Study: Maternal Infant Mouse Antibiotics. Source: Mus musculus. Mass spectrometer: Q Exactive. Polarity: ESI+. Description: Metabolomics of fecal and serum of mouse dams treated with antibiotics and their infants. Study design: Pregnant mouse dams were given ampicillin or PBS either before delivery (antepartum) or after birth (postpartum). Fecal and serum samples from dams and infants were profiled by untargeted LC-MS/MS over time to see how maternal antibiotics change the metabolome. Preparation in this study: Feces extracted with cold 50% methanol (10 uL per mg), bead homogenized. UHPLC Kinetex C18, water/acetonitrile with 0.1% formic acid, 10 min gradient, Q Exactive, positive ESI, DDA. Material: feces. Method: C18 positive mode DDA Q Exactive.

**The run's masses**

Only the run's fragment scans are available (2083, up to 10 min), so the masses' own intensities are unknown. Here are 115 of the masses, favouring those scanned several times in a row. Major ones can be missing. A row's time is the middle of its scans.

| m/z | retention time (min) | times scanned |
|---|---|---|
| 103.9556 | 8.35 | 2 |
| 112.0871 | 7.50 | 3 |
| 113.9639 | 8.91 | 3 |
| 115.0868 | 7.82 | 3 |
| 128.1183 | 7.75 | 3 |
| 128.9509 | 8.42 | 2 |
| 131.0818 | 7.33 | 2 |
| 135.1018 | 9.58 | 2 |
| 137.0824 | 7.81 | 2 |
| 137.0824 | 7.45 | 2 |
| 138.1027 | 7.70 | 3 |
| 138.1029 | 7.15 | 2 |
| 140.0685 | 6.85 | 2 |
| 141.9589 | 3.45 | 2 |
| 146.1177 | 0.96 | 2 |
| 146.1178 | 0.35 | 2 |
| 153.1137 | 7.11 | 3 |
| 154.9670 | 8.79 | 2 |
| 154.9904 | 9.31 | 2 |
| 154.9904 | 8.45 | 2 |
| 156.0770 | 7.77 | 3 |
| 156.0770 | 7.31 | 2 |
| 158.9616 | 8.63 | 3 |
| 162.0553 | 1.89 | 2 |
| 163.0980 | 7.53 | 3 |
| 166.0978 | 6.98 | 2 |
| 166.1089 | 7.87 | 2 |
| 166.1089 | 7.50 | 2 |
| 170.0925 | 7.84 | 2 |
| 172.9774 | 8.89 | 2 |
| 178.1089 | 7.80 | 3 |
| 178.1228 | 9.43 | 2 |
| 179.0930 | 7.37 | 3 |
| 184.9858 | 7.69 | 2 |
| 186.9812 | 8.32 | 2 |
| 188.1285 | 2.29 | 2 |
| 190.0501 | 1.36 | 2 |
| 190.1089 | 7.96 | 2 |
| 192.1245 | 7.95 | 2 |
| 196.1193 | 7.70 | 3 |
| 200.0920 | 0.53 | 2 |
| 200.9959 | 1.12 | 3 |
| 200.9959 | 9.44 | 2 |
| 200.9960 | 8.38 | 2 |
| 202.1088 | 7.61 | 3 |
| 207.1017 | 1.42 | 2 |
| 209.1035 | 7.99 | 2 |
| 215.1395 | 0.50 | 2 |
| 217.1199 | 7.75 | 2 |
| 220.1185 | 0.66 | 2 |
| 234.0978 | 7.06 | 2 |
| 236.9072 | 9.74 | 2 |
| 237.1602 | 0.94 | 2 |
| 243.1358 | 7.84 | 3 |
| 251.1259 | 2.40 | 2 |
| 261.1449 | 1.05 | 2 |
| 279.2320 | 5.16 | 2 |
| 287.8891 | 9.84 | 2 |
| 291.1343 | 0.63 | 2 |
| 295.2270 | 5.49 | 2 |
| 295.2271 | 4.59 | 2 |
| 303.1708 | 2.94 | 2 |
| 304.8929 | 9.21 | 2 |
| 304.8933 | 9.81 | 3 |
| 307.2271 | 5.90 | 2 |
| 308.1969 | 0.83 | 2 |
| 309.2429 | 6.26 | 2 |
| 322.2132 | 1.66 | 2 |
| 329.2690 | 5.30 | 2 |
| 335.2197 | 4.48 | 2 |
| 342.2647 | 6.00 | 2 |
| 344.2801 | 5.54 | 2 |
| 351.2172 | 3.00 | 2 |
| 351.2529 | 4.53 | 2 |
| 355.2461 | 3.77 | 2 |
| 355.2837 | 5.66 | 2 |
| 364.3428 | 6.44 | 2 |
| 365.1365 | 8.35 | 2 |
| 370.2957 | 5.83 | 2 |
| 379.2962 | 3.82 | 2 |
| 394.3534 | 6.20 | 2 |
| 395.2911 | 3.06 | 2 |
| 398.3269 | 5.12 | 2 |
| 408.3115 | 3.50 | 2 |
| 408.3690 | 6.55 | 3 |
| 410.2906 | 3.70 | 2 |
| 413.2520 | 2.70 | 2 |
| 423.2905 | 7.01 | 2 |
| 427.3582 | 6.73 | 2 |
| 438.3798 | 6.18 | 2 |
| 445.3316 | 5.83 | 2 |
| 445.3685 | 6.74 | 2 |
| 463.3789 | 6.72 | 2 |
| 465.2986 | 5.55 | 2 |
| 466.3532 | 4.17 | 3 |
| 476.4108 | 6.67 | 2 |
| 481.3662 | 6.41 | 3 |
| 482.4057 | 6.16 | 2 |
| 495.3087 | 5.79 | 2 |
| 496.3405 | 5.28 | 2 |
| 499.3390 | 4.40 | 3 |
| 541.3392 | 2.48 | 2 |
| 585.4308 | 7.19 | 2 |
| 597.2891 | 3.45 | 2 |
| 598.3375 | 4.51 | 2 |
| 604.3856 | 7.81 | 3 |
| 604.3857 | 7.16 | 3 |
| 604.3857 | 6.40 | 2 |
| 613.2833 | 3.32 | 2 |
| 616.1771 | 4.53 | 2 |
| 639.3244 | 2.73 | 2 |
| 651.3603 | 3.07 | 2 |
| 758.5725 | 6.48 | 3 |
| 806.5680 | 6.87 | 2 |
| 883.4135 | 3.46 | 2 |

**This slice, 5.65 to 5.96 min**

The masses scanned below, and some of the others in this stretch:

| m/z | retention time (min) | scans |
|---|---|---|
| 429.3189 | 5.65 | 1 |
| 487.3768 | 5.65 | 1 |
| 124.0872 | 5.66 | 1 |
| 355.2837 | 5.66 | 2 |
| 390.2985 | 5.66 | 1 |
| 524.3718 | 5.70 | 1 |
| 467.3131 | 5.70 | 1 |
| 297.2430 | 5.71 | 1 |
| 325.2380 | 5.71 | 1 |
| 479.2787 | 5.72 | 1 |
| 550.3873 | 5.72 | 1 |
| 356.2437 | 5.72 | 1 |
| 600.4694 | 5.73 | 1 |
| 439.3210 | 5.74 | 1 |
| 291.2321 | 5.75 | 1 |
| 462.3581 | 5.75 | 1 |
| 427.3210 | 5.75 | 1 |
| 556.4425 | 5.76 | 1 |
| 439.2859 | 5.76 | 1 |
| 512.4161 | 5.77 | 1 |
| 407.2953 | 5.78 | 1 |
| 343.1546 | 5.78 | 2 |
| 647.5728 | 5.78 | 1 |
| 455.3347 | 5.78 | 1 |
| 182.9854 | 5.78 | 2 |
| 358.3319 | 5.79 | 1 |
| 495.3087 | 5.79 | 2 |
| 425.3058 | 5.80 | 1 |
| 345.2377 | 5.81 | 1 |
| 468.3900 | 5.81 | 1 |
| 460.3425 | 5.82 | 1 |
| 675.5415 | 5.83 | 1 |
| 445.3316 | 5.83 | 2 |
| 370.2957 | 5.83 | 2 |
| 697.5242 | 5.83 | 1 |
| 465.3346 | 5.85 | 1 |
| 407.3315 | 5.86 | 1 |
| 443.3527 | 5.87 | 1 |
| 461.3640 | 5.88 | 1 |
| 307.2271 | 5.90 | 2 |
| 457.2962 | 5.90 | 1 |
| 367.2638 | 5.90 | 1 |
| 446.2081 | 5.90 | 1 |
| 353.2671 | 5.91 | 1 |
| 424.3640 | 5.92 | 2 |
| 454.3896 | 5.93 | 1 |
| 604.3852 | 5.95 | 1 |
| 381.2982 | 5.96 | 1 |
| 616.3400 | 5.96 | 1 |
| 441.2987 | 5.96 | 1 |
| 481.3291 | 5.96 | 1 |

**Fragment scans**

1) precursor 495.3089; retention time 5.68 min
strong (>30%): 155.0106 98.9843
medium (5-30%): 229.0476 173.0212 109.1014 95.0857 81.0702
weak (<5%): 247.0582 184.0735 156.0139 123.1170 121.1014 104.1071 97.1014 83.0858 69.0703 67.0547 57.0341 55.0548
Ion C24H48O8P+, likely [M+H]+ of C24H47O8P; structure open. Class: Glycerophospholipids.
Assigned peaks: 67.0547 = C5H7+; 81.0702 = C6H9+; 83.0858 = C6H11+; 95.0857 = C7H11+; 97.1014 = C7H13+; 98.9843 = H4O4P+; 109.1014 = C8H13+; 155.0106 = C3H8O5P+; 173.0212 = C3H10O6P+; 229.0476 = C6H14O7P+

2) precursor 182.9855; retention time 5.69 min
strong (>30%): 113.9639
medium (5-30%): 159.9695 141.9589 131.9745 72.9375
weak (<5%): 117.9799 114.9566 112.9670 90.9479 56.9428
Likely inorganic or metal-containing ion.

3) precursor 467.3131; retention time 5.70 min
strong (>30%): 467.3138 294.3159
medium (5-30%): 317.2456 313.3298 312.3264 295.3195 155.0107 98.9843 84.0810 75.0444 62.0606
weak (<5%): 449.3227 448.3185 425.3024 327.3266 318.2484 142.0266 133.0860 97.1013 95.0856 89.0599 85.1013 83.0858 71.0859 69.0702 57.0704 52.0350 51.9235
Small ions: 133.0860 C6H13O3+, 97.1013 C7H13+, 95.0856 C7H11+, 89.0599 C4H9O2+, 85.1013 C6H13+, 84.0810 C5H10N+, 83.0858 C6H11+, 75.0444 C3H7O2+, 71.0859 C5H11+, 62.0606 C2H8NO+, 57.0704 C4H9+. Commonly read as 84.0810 (lysine or pipecolate immonium), though other structures fit. No confident formula. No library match.

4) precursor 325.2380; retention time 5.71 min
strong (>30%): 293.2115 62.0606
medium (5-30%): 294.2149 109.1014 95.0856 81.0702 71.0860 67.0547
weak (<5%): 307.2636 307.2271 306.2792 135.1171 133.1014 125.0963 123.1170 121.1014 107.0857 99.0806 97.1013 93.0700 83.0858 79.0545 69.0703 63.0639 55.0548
The ion is C19H33O4+. A better scan would help confirm this. Some main peaks are unassigned, so the spectrum may be mixed.

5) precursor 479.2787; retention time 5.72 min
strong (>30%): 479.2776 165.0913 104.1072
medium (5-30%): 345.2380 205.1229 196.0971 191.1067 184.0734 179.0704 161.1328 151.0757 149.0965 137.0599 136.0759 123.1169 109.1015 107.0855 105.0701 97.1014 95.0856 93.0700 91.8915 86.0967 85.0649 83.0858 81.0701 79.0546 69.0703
Small ions: 165.0913 C10H13O2+, 161.1328 C12H17+, 151.0757 C9H11O2+, 149.0965 C10H13O+, 137.0599 C8H9O2+, 136.0759 C8H10NO+, 123.1169 C9H15+, 109.1015 C8H13+, 107.0855 C8H11+, 105.0701 C8H9+, 104.1072 C5H14NO+, 97.1014 C7H13+, 95.0856 C7H11+, 93.0700 C7H9+, 86.0967 C5H12N+, 85.0649 C5H9O+, 83.0858 C6H11+, 81.0701 C6H9+, 79.0546 C6H7+, 69.0703 C5H9+. Commonly read as 136.0759 (tyrosine immonium), 104.1072 (choline), though other structures fit. No confident formula. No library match.

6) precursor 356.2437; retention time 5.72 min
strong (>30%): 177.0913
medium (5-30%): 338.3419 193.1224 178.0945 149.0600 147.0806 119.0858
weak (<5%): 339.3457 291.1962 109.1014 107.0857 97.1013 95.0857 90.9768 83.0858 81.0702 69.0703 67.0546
Likely Piperonyl butoxide, CCCCOCCOCCOCc1cc2c(cc1CCC)OCO2 (C19H30O5, [M+NH4]+). Class: Benzodioxoles.
Assigned peaks: 119.0858 = C9H11+; 147.0806 = C10H11O+; 149.0600 = C9H9O2+; 177.0913 = C11H13O2+ (piece *Cc1cc2c(cc1CCC)OCO2); 193.1224 = C12H17O2+
Ranked candidates for C19H30O5 [M+NH4]+: Piperonyl butoxide, CCCCOCCOCCOCc1cc2c(cc1CCC)OCO2 (88%); something else (12%)

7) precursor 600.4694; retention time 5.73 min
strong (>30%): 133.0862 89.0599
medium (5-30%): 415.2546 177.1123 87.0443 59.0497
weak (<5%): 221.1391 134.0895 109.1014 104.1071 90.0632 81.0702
Likely Polidocanol, CCCCCCCCCCCCOCCOCCOCCOCCOCCOCCOCCOCCOCCO or a close isomer (C30H62O10, [M+NH4]+). Class: Organooxygen compounds.
Assigned peaks: 59.0497 = C3H7O+; 87.0443 = C4H7O2+; 89.0599 = C4H9O2+; 133.0862 = C6H13O3+; 177.1123 = C8H17O4+; 415.2546 = C18H39O10+

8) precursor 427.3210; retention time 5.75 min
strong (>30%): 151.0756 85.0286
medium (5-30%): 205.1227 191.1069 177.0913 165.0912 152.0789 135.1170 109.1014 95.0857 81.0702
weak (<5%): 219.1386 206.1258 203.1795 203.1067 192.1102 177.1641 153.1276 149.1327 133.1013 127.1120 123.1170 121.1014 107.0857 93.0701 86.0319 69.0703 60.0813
Ion C28H43O3+, likely [M+H]+ of C28H42O3; structure open. Class: Prenol lipids.
Assigned peaks: 81.0702 = C6H9+; 85.0286 = C4H5O2+; 95.0857 = C7H11+; 109.1014 = C8H13+; 123.1170 = C9H15+; 135.1170 = C10H15+; 151.0756 = C9H11O2+; 165.0912 = C10H13O2+; 177.0913 = C11H13O2+; 191.1069 = C12H15O2+; 205.1227 = C13H17O2+

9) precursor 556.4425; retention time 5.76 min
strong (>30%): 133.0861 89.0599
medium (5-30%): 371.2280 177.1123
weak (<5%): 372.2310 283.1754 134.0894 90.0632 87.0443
Likely Octaethylene glycol monododecyl ether, CCCCCCCCCCCCOCCOCCOCCOCCOCCOCCOCCOCCO or a close isomer (C28H58O9, [M+NH4]+). Class: Organooxygen compounds.
Assigned peaks: 87.0443 = C4H7O2+; 89.0599 = C4H9O2+; 133.0861 = C6H13O3+; 177.1123 = C8H17O4+; 371.2280 = C16H35O9+

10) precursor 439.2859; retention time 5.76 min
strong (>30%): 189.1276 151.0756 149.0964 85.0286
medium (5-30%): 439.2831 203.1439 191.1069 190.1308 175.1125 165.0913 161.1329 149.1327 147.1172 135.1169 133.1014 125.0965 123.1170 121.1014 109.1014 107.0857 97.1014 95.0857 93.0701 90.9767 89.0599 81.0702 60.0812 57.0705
Ion C28H39O4+, likely [M+H]+ of C28H38O4; structure open.
Assigned peaks: 57.0705 = C4H9+; 81.0702 = C6H9+; 85.0286 = C4H5O2+; 93.0701 = C7H9+; 95.0857 = C7H11+; 97.1014 = C7H13+; 107.0857 = C8H11+; 109.1014 = C8H13+; 123.1170 = C9H15+; 125.0965 = C8H13O+; 133.1014 = C10H13+; 135.1169 = C10H15+; 147.1172 = C11H15+; 149.0964 = C10H13O+; 149.1327 = C11H17+; 151.0756 = C9H11O2+; 161.1329 = C12H17+; 165.0913 = C10H13O2+; 175.1125 = C12H15O+; 189.1276 = C13H17O+; 191.1069 = C12H15O2+; 203.1439 = C14H19O+; 439.2831 = C28H39O4+ precursor

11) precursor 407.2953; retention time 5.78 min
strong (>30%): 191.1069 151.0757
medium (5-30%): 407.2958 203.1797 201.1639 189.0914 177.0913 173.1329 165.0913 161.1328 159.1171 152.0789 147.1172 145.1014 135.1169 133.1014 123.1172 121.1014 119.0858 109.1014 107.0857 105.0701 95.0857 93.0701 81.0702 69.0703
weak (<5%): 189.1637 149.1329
The ion is C28H39O2+.
Assigned peaks: 69.0703 = C5H9+; 81.0702 = C6H9+; 93.0701 = C7H9+; 95.0857 = C7H11+; 105.0701 = C8H9+; 107.0857 = C8H11+; 109.1014 = C8H13+; 119.0858 = C9H11+; 123.1172 = C9H15+; 133.1014 = C10H13+; 135.1169 = C10H15+; 145.1014 = C11H13+; 147.1172 = C11H15+; 149.1329 = C11H17+; 151.0757 = C9H11O2+; 159.1171 = C12H15+; 161.1328 = C12H17+; 165.0913 = C10H13O2+; 173.1329 = C13H17+; 177.0913 = C11H13O2+; 189.0914 = C12H13O2+; 189.1637 = C14H21+; 191.1069 = C12H15O2+; 201.1639 = C15H21+; 203.1797 = C15H23+; 407.2958 = C28H39O2+ precursor

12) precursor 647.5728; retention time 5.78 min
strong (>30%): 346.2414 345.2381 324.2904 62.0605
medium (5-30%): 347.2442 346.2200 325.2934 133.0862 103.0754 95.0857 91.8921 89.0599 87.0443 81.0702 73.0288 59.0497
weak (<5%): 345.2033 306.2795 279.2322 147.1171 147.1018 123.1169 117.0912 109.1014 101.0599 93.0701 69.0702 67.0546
Best ion formula, uncertain: C40H75N2O4+.

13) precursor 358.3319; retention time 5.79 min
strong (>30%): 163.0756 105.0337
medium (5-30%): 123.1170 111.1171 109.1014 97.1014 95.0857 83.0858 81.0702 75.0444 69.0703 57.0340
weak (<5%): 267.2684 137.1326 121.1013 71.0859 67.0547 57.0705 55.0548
Best ion formula, uncertain: C21H44NO3+.

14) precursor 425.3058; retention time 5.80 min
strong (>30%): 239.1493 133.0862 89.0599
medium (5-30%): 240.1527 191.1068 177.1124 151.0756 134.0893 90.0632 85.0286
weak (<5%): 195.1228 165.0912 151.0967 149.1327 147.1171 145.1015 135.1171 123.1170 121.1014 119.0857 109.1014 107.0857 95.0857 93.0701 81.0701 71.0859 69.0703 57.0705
Best ion formula, uncertain: C28H41O3+.
Assigned peaks: 85.0286 = C4H5O2+; 95.0857 = C7H11+; 107.0857 = C8H11+; 109.1014 = C8H13+; 151.0756 = C9H11O2+; 191.1068 = C12H15O2+

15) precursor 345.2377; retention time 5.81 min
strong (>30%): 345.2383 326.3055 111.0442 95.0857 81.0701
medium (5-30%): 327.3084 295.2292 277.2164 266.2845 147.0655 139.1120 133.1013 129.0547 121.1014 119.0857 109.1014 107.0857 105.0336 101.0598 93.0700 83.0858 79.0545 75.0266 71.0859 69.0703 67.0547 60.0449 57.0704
Small ions: 147.0655 C6H11O4+, 139.1120 C9H15O+, 133.1013 C10H13+, 129.0547 C6H9O3+, 119.0857 C9H11+, 111.0442 C6H7O2+, 109.1014 C8H13+, 107.0857 C8H11+, 101.0598 C5H9O2+, 95.0857 C7H11+, 93.0700 C7H9+, 83.0858 C6H11+, 81.0701 C6H9+, 79.0545 C6H7+, 71.0859 C5H11+, 69.0703 C5H9+, 67.0547 C5H7+, 60.0449 C2H6NO+, 57.0704 C4H9+. No confident formula. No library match.

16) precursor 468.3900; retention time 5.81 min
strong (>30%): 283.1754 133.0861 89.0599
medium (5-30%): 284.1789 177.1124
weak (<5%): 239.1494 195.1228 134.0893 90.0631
Ion C24H54NO7+, likely [M+NH4]+ of C24H50O7; structure open. Class: Organooxygen compounds.
Assigned peaks: 283.1754 = C12H27O7+
Ranked candidates for C24H50O7 [M+NH4]+: Hexaethylene glycol monododecyl ether, CCCCCCCCCCCCOCCOCCOCCOCCOCCOCCO (15%); CCCCCCCCCCC(C)OCCOCCOCCOCCOCCOCCO (in silico) (5%); CCCCCCCC(CCCC)OCCOCCOCCOCCOCCOCCO (4%); something else (76%)

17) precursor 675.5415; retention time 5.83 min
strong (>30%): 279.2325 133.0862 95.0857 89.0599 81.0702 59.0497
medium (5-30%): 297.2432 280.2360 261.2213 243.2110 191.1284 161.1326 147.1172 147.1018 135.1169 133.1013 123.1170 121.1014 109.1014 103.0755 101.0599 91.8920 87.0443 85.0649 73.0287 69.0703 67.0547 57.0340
Ranked ion formulas (unconfirmed): C38H75O9+ 0.87. Top candidate: [M+H]+ of C38H74O9. If C38H75O9+: assigned ions: 297.2432 C18H33O3+, 279.2325 C18H31O2+, 261.2213 C18H29O+, 243.2110 C18H27+, 191.1284 C9H19O4+, 161.1326 C12H17+, 147.1172 C11H15+, 147.1018 C7H15O3+, 135.1169 C10H15+, 133.1013 C10H13+, 123.1170 C9H15+, 109.1014 C8H13+, 103.0755 C5H11O2+, 101.0599 C5H9O2+, 95.0857 C7H11+, 87.0443 C4H7O2+, 85.0649 C5H9O+, 81.0702 C6H9+, 73.0287 C3H5O2+, 69.0703 C5H9+, 67.0547 C5H7+, 59.0497 C3H7O+, 57.0340 C3H5O+. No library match.

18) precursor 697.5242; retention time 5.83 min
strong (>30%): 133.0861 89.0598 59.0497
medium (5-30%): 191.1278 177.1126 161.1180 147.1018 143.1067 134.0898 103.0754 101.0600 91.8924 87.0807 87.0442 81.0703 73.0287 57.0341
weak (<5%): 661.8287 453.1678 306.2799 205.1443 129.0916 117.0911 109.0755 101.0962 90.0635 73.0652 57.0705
Small ions: 147.1018 C7H15O3+, 143.1067 C8H15O2+, 133.0861 C6H13O3+, 103.0754 C5H11O2+, 101.0600 C5H9O2+, 89.0598 C4H9O2+, 87.0807 C5H11O+, 87.0442 C4H7O2+, 81.0703 C6H9+, 73.0287 C3H5O2+, 59.0497 C3H7O+, 57.0341 C3H5O+. Commonly read as 133.0861 (polyethylene glycol unit), 89.0598 (polyethylene glycol unit), though other structures fit. Ranked ion formulas (unconfirmed): C40H73O9+ 0.32. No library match.

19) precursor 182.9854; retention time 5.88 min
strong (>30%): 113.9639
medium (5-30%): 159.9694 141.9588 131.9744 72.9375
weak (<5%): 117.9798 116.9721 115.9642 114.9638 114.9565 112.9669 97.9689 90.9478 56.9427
Likely inorganic or metal-containing ion.

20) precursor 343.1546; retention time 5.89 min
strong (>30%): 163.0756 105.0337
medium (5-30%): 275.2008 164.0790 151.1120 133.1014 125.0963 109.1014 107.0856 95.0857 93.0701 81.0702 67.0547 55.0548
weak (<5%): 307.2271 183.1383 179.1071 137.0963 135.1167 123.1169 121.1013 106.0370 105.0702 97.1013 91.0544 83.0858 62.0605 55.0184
Tentatively Di(propylene glycol) dibenzoate, CC(COCC(C)OC(=O)c1ccccc1)OC(=O)c1ccccc1 (C20H22O5, [M+H]+). A better scan would help confirm this.
Assigned peaks: 55.0184 = C3H3O+; 55.0548 = C4H7+; 67.0547 = C5H7+; 81.0702 = C6H9+; 91.0544 = C7H7+; 93.0701 = C7H9+; 95.0857 = C7H11+; 105.0337 = C7H5O+; 105.0702 = C8H9+; 107.0856 = C8H11+; 109.1014 = C8H13+; 123.1169 = C9H15+; 125.0963 = C8H13O+; 133.1014 = C10H13+; 135.1167 = C10H15+; 137.0963 = C9H13O+; 151.1120 = C10H15O+; 163.0756 = C10H11O2+
Ranked candidates for C20H22O5 [M+H]+: Di(propylene glycol) dibenzoate, CC(COCC(C)OC(=O)c1ccccc1)OC(=O)c1ccccc1 (52%); 1-(1-benzoyloxypropoxy)propyl benzoate, CCC(OC(=O)c1ccccc1)OC(CC)OC(=O)c1ccccc1 (14%); 2-(2-benzoyloxypropoxy)propyl benzoate, CC(COC(=O)c1ccccc1)OCC(C)OC(=O)c1ccccc1 (9%); 3-(3-benzoyloxypropoxy)propyl benzoate, O=C(OCCCOCCCOC(=O)c1ccccc1)c1ccccc1 (5%); 2-(1-benzoyloxypropan-2-yloxy)propyl benzoate, CC(COC(=O)c1ccccc1)OC(C)COC(=O)c1ccccc1 (4%); something else (16%)

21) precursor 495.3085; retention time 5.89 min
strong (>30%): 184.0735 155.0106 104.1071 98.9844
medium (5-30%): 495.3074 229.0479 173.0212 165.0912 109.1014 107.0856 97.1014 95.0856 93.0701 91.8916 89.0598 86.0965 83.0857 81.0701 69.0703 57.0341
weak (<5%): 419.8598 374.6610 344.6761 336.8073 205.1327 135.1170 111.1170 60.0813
Small ions: 109.1014 C8H13+, 107.0856 C8H11+, 104.1071 C5H14NO+, 97.1014 C7H13+, 95.0856 C7H11+, 93.0701 C7H9+, 89.0598 C4H9O2+, 86.0965 C5H12N+, 83.0857 C6H11+, 81.0701 C6H9+, 69.0703 C5H9+. Commonly read as 104.1071 (choline), though other structures fit. No confident formula. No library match.

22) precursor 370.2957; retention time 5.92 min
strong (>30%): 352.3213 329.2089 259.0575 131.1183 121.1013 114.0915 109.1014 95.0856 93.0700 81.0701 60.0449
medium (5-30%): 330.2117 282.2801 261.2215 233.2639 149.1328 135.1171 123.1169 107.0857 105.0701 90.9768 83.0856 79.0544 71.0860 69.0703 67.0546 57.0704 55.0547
Best ion formula, uncertain: C21H40NO4+. A better scan would help confirm this.
Assigned peaks: 55.0547 = C4H7+; 57.0704 = C4H9+; 60.0449 = C2H6NO+; 67.0546 = C5H7+; 69.0703 = C5H9+; 71.0860 = C5H11+; 79.0544 = C6H7+; 81.0701 = C6H9+; 83.0856 = C6H11+; 93.0700 = C7H9+; 95.0856 = C7H11+; 105.0701 = C8H9+; 107.0857 = C8H11+; 109.1014 = C8H13+; 114.0915 = C6H12NO+; 123.1169 = C9H15+; 135.1171 = C10H15+; 149.1328 = C11H17+; 261.2215 = C18H29O+; 282.2801 = C18H36NO+ loss of C3H4O3

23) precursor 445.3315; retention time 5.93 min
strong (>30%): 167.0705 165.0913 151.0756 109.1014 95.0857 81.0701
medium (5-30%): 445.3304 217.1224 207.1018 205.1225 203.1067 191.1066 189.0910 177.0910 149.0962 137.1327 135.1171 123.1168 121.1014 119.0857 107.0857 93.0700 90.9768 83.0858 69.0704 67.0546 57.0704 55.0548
The ion is C28H45O4+. Class: Prenol lipids. A better scan would help confirm this.
Assigned peaks: 55.0548 = C4H7+; 57.0704 = C4H9+; 67.0546 = C5H7+; 69.0704 = C5H9+; 81.0701 = C6H9+; 83.0858 = C6H11+; 93.0700 = C7H9+; 95.0857 = C7H11+; 107.0857 = C8H11+; 109.1014 = C8H13+; 119.0857 = C9H11+; 123.1168 = C9H15+; 135.1171 = C10H15+; 137.1327 = C10H17+; 149.0962 = C10H13O+; 151.0756 = C9H11O2+; 165.0913 = C10H13O2+; 167.0705 = C9H11O3+; 177.0910 = C11H13O2+; 189.0910 = C12H13O2+; 191.1066 = C12H15O2+; 203.1067 = C13H15O2+; 205.1225 = C13H17O2+; 207.1018 = C12H15O3+; 217.1224 = C14H17O2+; 445.3304 = C28H45O4+ precursor

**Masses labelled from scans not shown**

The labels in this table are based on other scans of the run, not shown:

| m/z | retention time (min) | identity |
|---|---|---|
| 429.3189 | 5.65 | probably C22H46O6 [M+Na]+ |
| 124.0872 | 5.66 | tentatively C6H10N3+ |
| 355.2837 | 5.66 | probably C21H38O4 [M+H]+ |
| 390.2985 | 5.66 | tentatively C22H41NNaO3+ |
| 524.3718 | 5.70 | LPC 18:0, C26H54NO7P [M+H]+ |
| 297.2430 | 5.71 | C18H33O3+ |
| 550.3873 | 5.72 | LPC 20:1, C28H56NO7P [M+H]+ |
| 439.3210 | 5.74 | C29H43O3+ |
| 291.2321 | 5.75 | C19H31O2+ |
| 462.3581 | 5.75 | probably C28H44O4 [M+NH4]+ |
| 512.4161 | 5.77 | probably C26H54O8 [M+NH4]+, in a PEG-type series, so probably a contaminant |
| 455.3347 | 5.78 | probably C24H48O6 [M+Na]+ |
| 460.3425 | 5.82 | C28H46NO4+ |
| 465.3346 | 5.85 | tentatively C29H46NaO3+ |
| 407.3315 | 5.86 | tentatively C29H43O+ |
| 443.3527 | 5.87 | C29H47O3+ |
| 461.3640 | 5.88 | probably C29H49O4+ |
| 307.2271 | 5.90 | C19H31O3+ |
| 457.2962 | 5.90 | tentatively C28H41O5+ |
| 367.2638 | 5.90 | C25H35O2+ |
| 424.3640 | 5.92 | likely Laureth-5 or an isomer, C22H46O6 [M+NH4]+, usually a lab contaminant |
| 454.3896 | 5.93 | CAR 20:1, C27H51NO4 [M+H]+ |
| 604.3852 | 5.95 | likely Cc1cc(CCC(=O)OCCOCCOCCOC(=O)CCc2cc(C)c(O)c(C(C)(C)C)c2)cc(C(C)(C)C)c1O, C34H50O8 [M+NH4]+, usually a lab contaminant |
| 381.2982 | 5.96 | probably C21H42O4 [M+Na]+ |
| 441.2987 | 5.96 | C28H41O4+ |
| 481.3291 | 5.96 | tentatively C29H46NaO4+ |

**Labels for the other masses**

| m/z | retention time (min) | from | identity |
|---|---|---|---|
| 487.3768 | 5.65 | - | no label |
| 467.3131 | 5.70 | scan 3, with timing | probably [M+Na]+ of the molecule that gives 462.3581 (C28H44O4) |
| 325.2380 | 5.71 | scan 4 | probably C19H33O4+ (the spectrum may be mixed) |
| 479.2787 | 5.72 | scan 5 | no label |
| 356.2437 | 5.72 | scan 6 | likely Piperonyl butoxide, C19H30O5 [M+NH4]+ |
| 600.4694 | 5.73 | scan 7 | likely Polidocanol or an isomer, C30H62O10 [M+NH4]+, usually a lab contaminant |
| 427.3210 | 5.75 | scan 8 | probably C28H42O3 [M+H]+ |
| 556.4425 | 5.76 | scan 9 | likely Octaethylene glycol monododecyl ether or an isomer, C28H58O9 [M+NH4]+, usually a lab contaminant |
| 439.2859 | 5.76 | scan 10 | probably C28H38O4 [M+H]+ |
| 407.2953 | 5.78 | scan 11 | C28H39O2+ |
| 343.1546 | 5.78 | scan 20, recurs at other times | tentatively Di(propylene glycol) dibenzoate, C20H22O5 [M+H]+, usually a lab contaminant (perhaps background, or a peak's tail) |
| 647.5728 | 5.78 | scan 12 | tentatively C40H75N2O4+ |
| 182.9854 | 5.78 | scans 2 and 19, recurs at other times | probably an inorganic or metal-containing ion (perhaps background, or a peak's tail) |
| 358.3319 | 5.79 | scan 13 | tentatively C21H44NO3+ |
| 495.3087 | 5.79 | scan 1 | probably C24H47O8P [M+H]+ |
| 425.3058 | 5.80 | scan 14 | tentatively C28H41O3+ |
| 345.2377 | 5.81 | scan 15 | no label |
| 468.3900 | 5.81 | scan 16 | probably C24H50O7 [M+NH4]+, in a PEG-type series, so probably a contaminant |
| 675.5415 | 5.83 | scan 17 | no label |
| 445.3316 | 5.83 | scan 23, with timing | probably [M+H]+ of the molecule that gives 462.3581 (C28H44O4) |
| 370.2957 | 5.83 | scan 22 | tentatively C21H40NO4+ |
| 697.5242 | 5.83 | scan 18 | no label |
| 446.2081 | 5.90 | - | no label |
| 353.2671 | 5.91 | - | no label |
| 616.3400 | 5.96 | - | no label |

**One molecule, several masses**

- At 5.75 min, 3 masses probably come from one molecule, C28H44O4: 462.3581 [M+NH4]+, 445.3316 [M+H]+ and 467.3131 [M+Na]+.